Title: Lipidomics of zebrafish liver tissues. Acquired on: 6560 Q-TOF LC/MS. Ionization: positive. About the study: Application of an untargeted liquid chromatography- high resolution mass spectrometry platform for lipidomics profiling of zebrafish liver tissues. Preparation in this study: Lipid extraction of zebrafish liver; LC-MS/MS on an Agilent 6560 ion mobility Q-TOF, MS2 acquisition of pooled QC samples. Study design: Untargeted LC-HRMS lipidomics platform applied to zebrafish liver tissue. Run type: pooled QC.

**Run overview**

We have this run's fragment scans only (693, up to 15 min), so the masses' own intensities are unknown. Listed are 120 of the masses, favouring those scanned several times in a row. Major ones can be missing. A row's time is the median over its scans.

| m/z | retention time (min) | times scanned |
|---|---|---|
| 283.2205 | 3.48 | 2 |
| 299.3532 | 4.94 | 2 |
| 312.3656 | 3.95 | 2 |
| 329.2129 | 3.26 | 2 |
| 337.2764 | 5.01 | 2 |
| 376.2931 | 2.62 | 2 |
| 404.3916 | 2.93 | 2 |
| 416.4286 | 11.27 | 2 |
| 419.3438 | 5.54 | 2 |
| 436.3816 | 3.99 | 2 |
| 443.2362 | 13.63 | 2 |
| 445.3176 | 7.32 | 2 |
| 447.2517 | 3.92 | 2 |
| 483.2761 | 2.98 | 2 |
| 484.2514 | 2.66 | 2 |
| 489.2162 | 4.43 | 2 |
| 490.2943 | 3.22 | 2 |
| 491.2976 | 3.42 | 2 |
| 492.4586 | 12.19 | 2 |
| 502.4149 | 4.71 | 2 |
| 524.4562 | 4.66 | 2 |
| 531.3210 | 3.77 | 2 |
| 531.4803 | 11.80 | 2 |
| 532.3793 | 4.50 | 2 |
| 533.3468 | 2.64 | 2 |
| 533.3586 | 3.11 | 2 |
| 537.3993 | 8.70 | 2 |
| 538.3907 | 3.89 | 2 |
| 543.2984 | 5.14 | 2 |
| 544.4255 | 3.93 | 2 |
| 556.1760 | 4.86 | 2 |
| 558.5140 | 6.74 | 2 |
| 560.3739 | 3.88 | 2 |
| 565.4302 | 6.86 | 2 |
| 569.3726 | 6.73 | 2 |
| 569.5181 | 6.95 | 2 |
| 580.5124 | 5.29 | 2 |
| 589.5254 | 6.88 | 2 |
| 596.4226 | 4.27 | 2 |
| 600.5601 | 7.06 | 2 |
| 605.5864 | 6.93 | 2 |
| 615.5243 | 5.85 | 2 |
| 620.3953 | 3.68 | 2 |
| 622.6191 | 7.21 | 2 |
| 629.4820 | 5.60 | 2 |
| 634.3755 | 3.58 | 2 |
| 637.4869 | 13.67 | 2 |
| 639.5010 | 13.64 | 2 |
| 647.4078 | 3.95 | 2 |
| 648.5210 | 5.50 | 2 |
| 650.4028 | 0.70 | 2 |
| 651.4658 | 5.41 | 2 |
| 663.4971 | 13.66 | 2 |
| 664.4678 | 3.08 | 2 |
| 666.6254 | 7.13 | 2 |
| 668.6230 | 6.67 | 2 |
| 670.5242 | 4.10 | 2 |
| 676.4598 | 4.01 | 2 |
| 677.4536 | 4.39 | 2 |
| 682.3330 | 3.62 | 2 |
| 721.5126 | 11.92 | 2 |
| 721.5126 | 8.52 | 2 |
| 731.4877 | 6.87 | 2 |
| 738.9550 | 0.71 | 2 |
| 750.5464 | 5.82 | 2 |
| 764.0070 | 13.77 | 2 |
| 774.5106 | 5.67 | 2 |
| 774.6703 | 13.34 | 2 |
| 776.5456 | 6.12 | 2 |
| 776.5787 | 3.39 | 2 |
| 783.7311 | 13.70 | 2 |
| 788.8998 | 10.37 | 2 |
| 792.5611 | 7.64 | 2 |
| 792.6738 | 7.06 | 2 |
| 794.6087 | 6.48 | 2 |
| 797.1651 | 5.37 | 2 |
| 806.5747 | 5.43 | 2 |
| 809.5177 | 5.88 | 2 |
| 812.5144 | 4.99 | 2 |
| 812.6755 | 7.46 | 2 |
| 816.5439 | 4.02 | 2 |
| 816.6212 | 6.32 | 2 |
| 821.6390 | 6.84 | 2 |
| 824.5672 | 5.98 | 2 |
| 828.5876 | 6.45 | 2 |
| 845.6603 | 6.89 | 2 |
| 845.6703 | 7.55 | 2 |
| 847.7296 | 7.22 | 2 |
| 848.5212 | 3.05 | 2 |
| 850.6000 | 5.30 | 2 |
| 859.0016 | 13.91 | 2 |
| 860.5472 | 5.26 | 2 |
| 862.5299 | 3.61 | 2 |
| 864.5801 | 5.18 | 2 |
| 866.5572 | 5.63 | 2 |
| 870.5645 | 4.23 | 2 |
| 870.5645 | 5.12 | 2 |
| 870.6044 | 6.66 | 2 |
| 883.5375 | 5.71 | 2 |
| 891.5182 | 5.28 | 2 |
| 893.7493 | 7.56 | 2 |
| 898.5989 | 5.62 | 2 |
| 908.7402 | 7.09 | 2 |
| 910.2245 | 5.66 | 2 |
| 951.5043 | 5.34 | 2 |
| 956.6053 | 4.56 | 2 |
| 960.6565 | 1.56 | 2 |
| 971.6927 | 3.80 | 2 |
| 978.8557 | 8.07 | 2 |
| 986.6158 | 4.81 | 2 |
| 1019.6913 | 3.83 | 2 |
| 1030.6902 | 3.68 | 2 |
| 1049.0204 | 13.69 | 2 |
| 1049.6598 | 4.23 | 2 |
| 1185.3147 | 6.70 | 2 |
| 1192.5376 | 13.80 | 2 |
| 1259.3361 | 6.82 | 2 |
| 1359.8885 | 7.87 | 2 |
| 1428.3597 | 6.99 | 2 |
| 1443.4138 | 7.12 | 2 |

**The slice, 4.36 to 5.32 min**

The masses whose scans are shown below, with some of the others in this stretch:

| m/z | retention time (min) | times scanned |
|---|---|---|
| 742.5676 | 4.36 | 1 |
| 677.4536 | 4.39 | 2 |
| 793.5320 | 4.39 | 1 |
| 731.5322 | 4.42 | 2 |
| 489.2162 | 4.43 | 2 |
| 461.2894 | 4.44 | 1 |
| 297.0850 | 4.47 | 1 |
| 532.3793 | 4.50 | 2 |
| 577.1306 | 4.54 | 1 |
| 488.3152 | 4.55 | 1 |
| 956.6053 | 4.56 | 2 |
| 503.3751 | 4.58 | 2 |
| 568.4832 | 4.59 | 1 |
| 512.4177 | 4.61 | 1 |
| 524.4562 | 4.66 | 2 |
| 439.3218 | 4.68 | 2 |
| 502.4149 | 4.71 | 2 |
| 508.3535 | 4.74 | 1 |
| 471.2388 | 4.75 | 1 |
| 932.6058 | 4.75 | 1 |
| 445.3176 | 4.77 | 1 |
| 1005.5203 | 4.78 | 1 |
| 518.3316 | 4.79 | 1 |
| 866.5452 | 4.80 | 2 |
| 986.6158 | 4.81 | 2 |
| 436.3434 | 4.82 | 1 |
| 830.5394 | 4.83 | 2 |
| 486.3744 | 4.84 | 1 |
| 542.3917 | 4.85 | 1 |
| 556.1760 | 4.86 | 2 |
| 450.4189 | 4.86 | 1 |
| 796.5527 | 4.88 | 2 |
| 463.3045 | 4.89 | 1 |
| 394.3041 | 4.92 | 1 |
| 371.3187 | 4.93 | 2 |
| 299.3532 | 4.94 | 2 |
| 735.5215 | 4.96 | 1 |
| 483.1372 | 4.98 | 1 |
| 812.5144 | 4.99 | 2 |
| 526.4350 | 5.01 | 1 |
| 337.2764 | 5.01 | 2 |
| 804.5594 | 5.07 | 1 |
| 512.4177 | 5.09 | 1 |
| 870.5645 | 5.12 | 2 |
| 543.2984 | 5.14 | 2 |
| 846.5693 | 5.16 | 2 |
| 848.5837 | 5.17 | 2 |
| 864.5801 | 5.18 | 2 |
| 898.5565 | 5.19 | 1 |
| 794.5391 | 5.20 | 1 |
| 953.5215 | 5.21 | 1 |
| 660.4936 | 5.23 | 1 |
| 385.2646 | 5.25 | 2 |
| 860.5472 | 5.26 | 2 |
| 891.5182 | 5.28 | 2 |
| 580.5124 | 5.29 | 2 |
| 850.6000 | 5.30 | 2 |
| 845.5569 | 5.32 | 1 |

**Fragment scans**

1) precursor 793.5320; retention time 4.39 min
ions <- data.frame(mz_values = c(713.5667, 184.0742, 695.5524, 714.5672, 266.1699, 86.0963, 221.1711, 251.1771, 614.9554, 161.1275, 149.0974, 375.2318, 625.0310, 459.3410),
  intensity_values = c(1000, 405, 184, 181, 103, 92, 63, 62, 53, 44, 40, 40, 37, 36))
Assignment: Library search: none. No formula scored well. Mass differences fit SO3 to 713.5667. By mass alone: 86.0963 C5H12N+.

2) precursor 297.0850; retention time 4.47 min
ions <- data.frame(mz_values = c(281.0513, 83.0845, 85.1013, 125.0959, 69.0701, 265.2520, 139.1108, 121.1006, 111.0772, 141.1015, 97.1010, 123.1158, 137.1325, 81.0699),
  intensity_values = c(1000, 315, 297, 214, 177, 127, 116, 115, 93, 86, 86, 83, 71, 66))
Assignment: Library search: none. No formula scored well. By mass alone: 85.1013 C6H13+, 83.0845 C6H11+, 81.0699 C6H9+, 69.0701 C5H9+.

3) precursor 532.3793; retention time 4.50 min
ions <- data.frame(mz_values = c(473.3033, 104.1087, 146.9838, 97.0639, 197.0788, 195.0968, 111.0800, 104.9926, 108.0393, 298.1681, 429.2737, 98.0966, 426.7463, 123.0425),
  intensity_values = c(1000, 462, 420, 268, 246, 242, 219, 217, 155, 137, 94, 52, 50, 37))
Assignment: Ion formula probably C26H56NNaO6P+.

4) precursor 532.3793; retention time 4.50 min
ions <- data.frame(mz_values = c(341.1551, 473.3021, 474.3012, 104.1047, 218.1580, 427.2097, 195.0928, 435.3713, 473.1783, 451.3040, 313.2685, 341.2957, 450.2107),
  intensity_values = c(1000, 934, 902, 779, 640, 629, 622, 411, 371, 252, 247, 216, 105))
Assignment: Ion formula probably C26H56NNaO6P+.

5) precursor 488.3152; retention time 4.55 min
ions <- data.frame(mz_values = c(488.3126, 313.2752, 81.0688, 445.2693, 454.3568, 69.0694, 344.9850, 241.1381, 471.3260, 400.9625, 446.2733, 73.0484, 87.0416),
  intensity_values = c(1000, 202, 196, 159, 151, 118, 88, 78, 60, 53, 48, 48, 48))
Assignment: Probably LPE O-18:1, C23H48NO6P, as [M+Na]+. Another ion of the same compound would help confirm this. Confidence 0.79.
Peaks: 488.3126 precursor | 445.2693 C21H43NaO6P+ (C2H5N lost) | 313.2752 C19H37O3+ | 81.0688 C6H9+ | 69.0694 C5H9+

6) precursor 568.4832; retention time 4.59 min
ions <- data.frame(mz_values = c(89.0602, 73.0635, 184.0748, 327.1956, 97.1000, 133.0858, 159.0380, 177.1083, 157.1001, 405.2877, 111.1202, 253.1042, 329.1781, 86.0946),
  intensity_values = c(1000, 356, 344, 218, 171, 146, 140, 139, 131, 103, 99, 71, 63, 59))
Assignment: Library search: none. No formula scored well. By mass alone: 97.1000 C7H13+, 89.0602 C4H9O2+. Possible markers: 89.0602 (polyethylene glycol unit).

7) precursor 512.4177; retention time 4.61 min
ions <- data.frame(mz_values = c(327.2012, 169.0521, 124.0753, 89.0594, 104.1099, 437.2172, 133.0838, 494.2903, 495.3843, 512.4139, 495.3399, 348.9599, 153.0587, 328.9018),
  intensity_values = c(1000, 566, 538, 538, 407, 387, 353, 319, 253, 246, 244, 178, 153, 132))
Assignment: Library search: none. No formula scored well. Mass differences fit NH3 to 495.3843. By mass alone: 89.0594 C4H9O2+. Possible markers: 89.0594 (polyethylene glycol unit).

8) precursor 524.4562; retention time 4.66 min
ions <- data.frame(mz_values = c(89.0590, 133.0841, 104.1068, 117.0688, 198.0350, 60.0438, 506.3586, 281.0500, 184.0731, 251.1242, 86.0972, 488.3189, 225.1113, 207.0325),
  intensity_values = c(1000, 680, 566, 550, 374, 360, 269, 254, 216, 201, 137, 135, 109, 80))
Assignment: Ion formula probably C28H62NO7+. This spectrum alone may not be enough to confirm it. Confidence 0.74.
Peaks: 117.0688 C9H9+

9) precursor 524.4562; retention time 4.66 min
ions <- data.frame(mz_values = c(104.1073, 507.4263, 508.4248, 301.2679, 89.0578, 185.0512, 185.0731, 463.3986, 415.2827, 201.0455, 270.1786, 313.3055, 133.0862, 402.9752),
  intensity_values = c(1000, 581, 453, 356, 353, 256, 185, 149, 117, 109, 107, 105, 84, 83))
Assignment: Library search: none. No formula scored well. Mass differences fit NH3 to 507.4263. By mass alone: 133.0862 C6H13O3+, 104.1073 C5H14NO+. Possible markers: 104.1073 (choline).

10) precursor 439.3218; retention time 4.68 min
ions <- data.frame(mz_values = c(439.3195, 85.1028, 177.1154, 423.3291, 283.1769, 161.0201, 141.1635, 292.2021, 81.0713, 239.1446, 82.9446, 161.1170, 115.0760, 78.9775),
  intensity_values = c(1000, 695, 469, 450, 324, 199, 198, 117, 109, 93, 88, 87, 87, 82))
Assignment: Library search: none. No formula scored well. By mass alone: 141.1635 C10H21+, 115.0760 C6H11O2+.

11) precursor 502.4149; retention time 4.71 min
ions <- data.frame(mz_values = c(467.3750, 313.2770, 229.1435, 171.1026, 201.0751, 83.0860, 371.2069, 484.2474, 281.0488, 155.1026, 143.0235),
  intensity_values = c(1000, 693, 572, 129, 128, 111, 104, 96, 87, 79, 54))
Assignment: Ion formula probably C28H56NO6+.
Peaks: 467.3750 C28H51O5+ (H2O + NH3 lost) | 229.1435 C12H21O4+ | 201.0751 C9H13O5+ | 83.0860 C6H11+

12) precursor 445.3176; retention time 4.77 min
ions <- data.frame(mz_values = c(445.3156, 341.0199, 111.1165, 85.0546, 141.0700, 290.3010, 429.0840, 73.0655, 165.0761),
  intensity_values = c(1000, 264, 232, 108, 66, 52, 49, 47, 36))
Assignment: Ion formula probably C22H46NaO7+. Another ion of the same compound would help confirm this.

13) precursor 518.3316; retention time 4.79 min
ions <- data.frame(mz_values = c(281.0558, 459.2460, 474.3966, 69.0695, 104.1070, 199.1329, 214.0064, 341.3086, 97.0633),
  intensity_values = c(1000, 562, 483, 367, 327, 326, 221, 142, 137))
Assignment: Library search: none. No formula scored well. By mass alone: 104.1070 C5H14NO+, 69.0695 C5H9+. Possible markers: 104.1070 (choline).

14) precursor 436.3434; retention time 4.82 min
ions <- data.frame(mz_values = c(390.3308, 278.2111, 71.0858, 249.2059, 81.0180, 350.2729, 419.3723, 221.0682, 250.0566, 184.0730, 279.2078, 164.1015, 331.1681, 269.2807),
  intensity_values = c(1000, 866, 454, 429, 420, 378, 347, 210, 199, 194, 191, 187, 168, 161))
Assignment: Ion formula probably C26H46NO4+. This scan alone may not settle the call.

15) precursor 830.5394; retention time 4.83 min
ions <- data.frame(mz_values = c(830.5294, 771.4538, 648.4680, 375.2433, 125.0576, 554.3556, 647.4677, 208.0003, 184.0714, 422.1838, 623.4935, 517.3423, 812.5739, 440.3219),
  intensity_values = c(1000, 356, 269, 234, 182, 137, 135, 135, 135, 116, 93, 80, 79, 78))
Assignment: Ion formula probably C45H78NNaO9P+. Confidence 0.53.
Peaks: 830.5294 precursor | 771.4538 C42H69NaO9P+ (C3H9N lost) | 554.3556 C28H54NNaO6P+ | 125.0576 C5H10NaO2+

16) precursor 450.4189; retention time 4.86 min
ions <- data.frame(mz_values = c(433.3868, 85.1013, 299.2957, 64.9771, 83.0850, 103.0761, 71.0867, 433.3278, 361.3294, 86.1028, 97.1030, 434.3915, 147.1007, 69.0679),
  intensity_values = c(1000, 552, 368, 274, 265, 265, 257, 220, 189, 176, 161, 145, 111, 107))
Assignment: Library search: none. No formula scored well. Mass differences fit NH3 to 433.3868. By mass alone: 103.0761 C5H11O2+, 85.1013 C6H13+, 83.0850 C6H11+.

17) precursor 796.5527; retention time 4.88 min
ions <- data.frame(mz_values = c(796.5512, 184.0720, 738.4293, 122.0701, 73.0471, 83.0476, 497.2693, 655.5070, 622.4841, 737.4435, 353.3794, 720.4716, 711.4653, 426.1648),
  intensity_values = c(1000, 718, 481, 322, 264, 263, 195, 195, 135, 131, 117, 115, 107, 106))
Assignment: Ion formula probably C44H79NO9P+.

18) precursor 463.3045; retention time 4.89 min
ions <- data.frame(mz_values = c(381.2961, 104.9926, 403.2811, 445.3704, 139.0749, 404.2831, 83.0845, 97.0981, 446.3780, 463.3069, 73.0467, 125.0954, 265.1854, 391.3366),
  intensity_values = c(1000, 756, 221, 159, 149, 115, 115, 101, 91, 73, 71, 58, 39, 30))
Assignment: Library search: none. Ranked ion formulas (unconfirmed): C22H43N2O8+ 0.16. Mass differences fit C2H4O2 to 403.2811. By mass alone: 83.0845 C6H11+.

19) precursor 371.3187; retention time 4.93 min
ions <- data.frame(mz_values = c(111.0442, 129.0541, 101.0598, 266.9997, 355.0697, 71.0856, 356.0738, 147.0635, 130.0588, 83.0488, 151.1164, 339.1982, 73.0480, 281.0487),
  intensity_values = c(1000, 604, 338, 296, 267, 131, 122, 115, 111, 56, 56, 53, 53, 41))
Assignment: [M+H]+ of C22H42O4; best candidate, uncertain: Di(2-ethylhexyl) adipate, CCCCC(CC)COC(=O)CCCCC(=O)OCC(CC)CCCC. Another ion of the same compound would help confirm this. Confidence 0.59.
Peaks: 129.0541 C6H9O3+ | 111.0442 C6H7O2+ | 101.0598 C5H9O2+ | 83.0488 C5H7O+ | 71.0856 C5H11+

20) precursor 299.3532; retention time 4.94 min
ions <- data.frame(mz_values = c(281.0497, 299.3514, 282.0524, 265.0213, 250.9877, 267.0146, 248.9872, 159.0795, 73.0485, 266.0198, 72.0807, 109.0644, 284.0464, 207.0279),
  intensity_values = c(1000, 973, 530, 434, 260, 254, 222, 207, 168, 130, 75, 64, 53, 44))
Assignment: Reads as siloxane background ion. Confidence 0.95.

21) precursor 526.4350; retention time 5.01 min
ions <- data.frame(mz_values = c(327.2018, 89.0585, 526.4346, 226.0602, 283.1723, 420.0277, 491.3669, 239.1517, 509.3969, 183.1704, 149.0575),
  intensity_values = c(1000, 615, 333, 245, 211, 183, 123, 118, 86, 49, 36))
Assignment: Ion formula probably C27H60NO8+. This spectrum alone may not be enough to confirm it. Confidence 0.77.
Peaks: 526.4346 precursor | 327.2018 C14H31O8+ | 239.1517 C13H21NO3+•

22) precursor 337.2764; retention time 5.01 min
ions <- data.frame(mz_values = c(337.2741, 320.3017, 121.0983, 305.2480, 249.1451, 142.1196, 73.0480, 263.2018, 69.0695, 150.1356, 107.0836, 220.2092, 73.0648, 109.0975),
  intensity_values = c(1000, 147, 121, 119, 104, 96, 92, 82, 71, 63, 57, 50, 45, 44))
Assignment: Ion formula probably C21H37O3+.

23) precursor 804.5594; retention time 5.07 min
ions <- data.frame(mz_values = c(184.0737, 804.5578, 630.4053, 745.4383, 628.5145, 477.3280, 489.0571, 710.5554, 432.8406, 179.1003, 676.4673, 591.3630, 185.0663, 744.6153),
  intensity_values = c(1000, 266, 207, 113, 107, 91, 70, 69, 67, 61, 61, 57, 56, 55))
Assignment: Fragments are those of a phosphatidylcholine. Mass fits PC 38:7, C46H78NO8P, as [M+H]+. Only the total of carbons and double bonds is known.
Peaks: 804.5578 precursor | 676.4673 C39H67NO6P+ | 630.4053 C37H59O6P+• | 184.0737 C5H15NO4P+

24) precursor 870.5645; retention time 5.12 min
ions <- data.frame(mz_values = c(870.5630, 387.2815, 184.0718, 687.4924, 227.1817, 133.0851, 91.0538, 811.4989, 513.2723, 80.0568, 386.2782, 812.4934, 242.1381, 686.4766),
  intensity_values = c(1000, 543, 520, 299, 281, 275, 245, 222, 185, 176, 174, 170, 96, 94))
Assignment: Ion formula probably C48H82NNaO9P+. Another ion of the same compound would help confirm this. Confidence 0.62.
Peaks: 870.5630 precursor | 812.4934 C45H74NaO9P+• | 513.2723 C28H43NaO5P+ | 386.2782 C19H42NNaO3P+ | 242.1381 C12H20NO4+ | 91.0538 C7H7+

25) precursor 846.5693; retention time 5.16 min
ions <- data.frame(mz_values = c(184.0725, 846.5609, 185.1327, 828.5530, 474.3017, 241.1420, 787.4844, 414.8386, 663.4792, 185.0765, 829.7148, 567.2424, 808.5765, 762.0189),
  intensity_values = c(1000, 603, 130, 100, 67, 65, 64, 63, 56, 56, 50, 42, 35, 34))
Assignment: Probably PC 40:8;O, C48H80NO9P, as [M+H]+. Confidence 0.74.
Peaks: 846.5609 precursor | 828.5530 C48H79NO8P+ (H2O lost) | 241.1420 C13H21O4+ | 185.1327 C14H17+ | 184.0725 C5H15NO4P+

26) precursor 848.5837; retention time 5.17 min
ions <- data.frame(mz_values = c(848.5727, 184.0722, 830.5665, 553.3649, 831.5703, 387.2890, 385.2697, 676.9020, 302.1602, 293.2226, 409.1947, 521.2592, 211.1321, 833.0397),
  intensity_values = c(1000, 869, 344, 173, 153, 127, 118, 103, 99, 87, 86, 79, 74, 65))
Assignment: Ion C48H83NO9P+, likely [M+H]+ of C48H82NO9P; structure open. Confidence 0.74.
Peaks: 848.5727 precursor | 830.5665 C48H81NO8P+ (H2O lost) | 553.3649 C31H54O6P+ | 387.2890 C25H39O3+ | 385.2697 C18H42O6P+ | 302.1602 C14H24NO6+ | 293.2226 C15H34O3P+ | 211.1321 C12H19O3+ | 184.0722 C5H15NO4P+

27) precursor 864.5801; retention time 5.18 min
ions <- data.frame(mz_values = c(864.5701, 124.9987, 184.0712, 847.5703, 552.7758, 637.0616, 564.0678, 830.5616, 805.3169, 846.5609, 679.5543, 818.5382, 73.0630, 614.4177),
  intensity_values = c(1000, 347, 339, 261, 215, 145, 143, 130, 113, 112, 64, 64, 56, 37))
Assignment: Ion formula probably C48H83NO10P+. This scan alone may not settle the call.

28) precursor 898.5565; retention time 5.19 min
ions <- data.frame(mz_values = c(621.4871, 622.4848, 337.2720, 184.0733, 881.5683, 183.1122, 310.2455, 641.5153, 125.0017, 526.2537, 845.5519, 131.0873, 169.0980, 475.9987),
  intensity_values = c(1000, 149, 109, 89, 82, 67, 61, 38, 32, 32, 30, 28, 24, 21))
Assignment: Level 3: PI 38:7 | C47H77O13P | [M+NH4]+.
Peaks: 337.2720 C21H37O3+

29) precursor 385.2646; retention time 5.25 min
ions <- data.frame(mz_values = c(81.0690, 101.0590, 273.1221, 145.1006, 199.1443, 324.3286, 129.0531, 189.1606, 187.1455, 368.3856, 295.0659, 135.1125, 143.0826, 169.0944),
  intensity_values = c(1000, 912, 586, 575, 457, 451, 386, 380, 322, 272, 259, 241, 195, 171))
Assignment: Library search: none. No formula scored well. By mass alone: 145.1006 C11H13+, 135.1125 C5H15N2O2+, 81.0690 C6H9+.

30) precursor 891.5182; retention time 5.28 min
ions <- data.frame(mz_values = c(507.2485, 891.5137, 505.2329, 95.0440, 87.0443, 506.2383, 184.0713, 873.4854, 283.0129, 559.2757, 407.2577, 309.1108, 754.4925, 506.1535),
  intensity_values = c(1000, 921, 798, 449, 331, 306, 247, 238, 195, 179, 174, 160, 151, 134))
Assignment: Ion formula probably C50H77NaO10P+. Another ion of the same compound would help confirm this. Confidence 0.70.
Peaks: 891.5137 precursor | 559.2757 C29H45NaO7P+ | 283.0129 C13H9NaO4P+ | 87.0443 C4H7O2+

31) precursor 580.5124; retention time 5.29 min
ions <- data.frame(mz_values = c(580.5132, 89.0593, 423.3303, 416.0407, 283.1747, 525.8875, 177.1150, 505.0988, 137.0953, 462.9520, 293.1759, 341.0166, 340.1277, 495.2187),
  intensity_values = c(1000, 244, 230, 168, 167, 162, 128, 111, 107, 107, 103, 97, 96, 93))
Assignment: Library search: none. No formula scored well. By mass alone: 89.0593 C4H9O2+. Possible markers: 89.0593 (polyethylene glycol unit).

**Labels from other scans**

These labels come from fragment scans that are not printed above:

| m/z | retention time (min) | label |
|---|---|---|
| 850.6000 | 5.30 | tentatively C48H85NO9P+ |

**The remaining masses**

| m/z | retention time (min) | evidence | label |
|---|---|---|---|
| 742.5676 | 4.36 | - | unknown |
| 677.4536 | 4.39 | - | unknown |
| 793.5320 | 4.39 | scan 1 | unknown |
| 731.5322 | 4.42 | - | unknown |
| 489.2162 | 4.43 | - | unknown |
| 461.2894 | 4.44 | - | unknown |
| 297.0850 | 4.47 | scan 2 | unknown |
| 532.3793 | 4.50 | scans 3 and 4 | tentatively C26H56NNaO6P+ |
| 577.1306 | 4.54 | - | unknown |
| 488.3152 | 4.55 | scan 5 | likely LPE O-18:1, C23H48NO6P [M+Na]+ |
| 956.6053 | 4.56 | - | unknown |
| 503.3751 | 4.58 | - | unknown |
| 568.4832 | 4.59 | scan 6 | unknown |
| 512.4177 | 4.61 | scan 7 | unknown |
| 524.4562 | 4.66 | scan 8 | tentatively C28H62NO7+ |
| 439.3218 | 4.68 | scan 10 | unknown |
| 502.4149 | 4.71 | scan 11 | tentatively C28H56NO6+ |
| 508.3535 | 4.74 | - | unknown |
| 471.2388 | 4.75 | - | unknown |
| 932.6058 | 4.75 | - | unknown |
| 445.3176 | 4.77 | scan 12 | tentatively C22H46NaO7+ |
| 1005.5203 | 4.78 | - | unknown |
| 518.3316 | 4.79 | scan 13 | unknown |
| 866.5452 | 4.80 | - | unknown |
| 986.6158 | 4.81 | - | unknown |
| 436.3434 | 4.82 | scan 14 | tentatively C26H46NO4+ |
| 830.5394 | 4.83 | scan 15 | tentatively C45H78NNaO9P+ |
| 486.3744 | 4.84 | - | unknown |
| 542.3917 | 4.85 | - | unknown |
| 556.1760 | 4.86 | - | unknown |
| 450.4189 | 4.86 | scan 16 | unknown |
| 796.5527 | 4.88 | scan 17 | tentatively C44H79NO9P+ |
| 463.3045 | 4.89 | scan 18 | unknown |
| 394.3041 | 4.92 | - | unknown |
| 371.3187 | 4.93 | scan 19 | tentatively Di(2-ethylhexyl) adipate, C22H42O4 [M+H]+, usually a lab contaminant |
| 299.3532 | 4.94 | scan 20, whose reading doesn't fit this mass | unknown |
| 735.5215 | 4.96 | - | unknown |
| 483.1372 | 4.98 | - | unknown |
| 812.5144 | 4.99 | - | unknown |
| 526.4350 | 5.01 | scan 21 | tentatively C27H60NO8+ |
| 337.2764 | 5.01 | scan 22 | tentatively C21H37O3+ |
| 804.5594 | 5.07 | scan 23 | PC 38:7, C46H78NO8P [M+H]+ |
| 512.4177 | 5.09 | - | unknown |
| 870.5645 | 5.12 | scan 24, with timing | probably [M+Na]+ of the molecule that gives 848.5837 (C48H82NO9P) |
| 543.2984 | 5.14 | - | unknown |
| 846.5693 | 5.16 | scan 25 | likely PC 40:8;O, C48H80NO9P [M+H]+ |
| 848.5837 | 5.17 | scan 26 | probably C48H82NO9P [M+H]+ |
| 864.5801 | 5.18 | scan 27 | tentatively C48H83NO10P+ |
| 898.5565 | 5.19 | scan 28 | PI 38:7, C47H77O13P [M+NH4]+ |
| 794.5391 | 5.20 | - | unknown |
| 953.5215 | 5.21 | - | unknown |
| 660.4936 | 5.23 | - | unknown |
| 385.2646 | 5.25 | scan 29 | unknown |
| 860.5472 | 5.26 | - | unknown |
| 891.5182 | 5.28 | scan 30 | tentatively C50H77NaO10P+ |
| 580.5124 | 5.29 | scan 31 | unknown |
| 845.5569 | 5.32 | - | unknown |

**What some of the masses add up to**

- At 5.17 min, 2 masses probably come from one molecule, C48H82NO9P: 848.5837 [M+H]+ and 870.5645 [M+Na]+.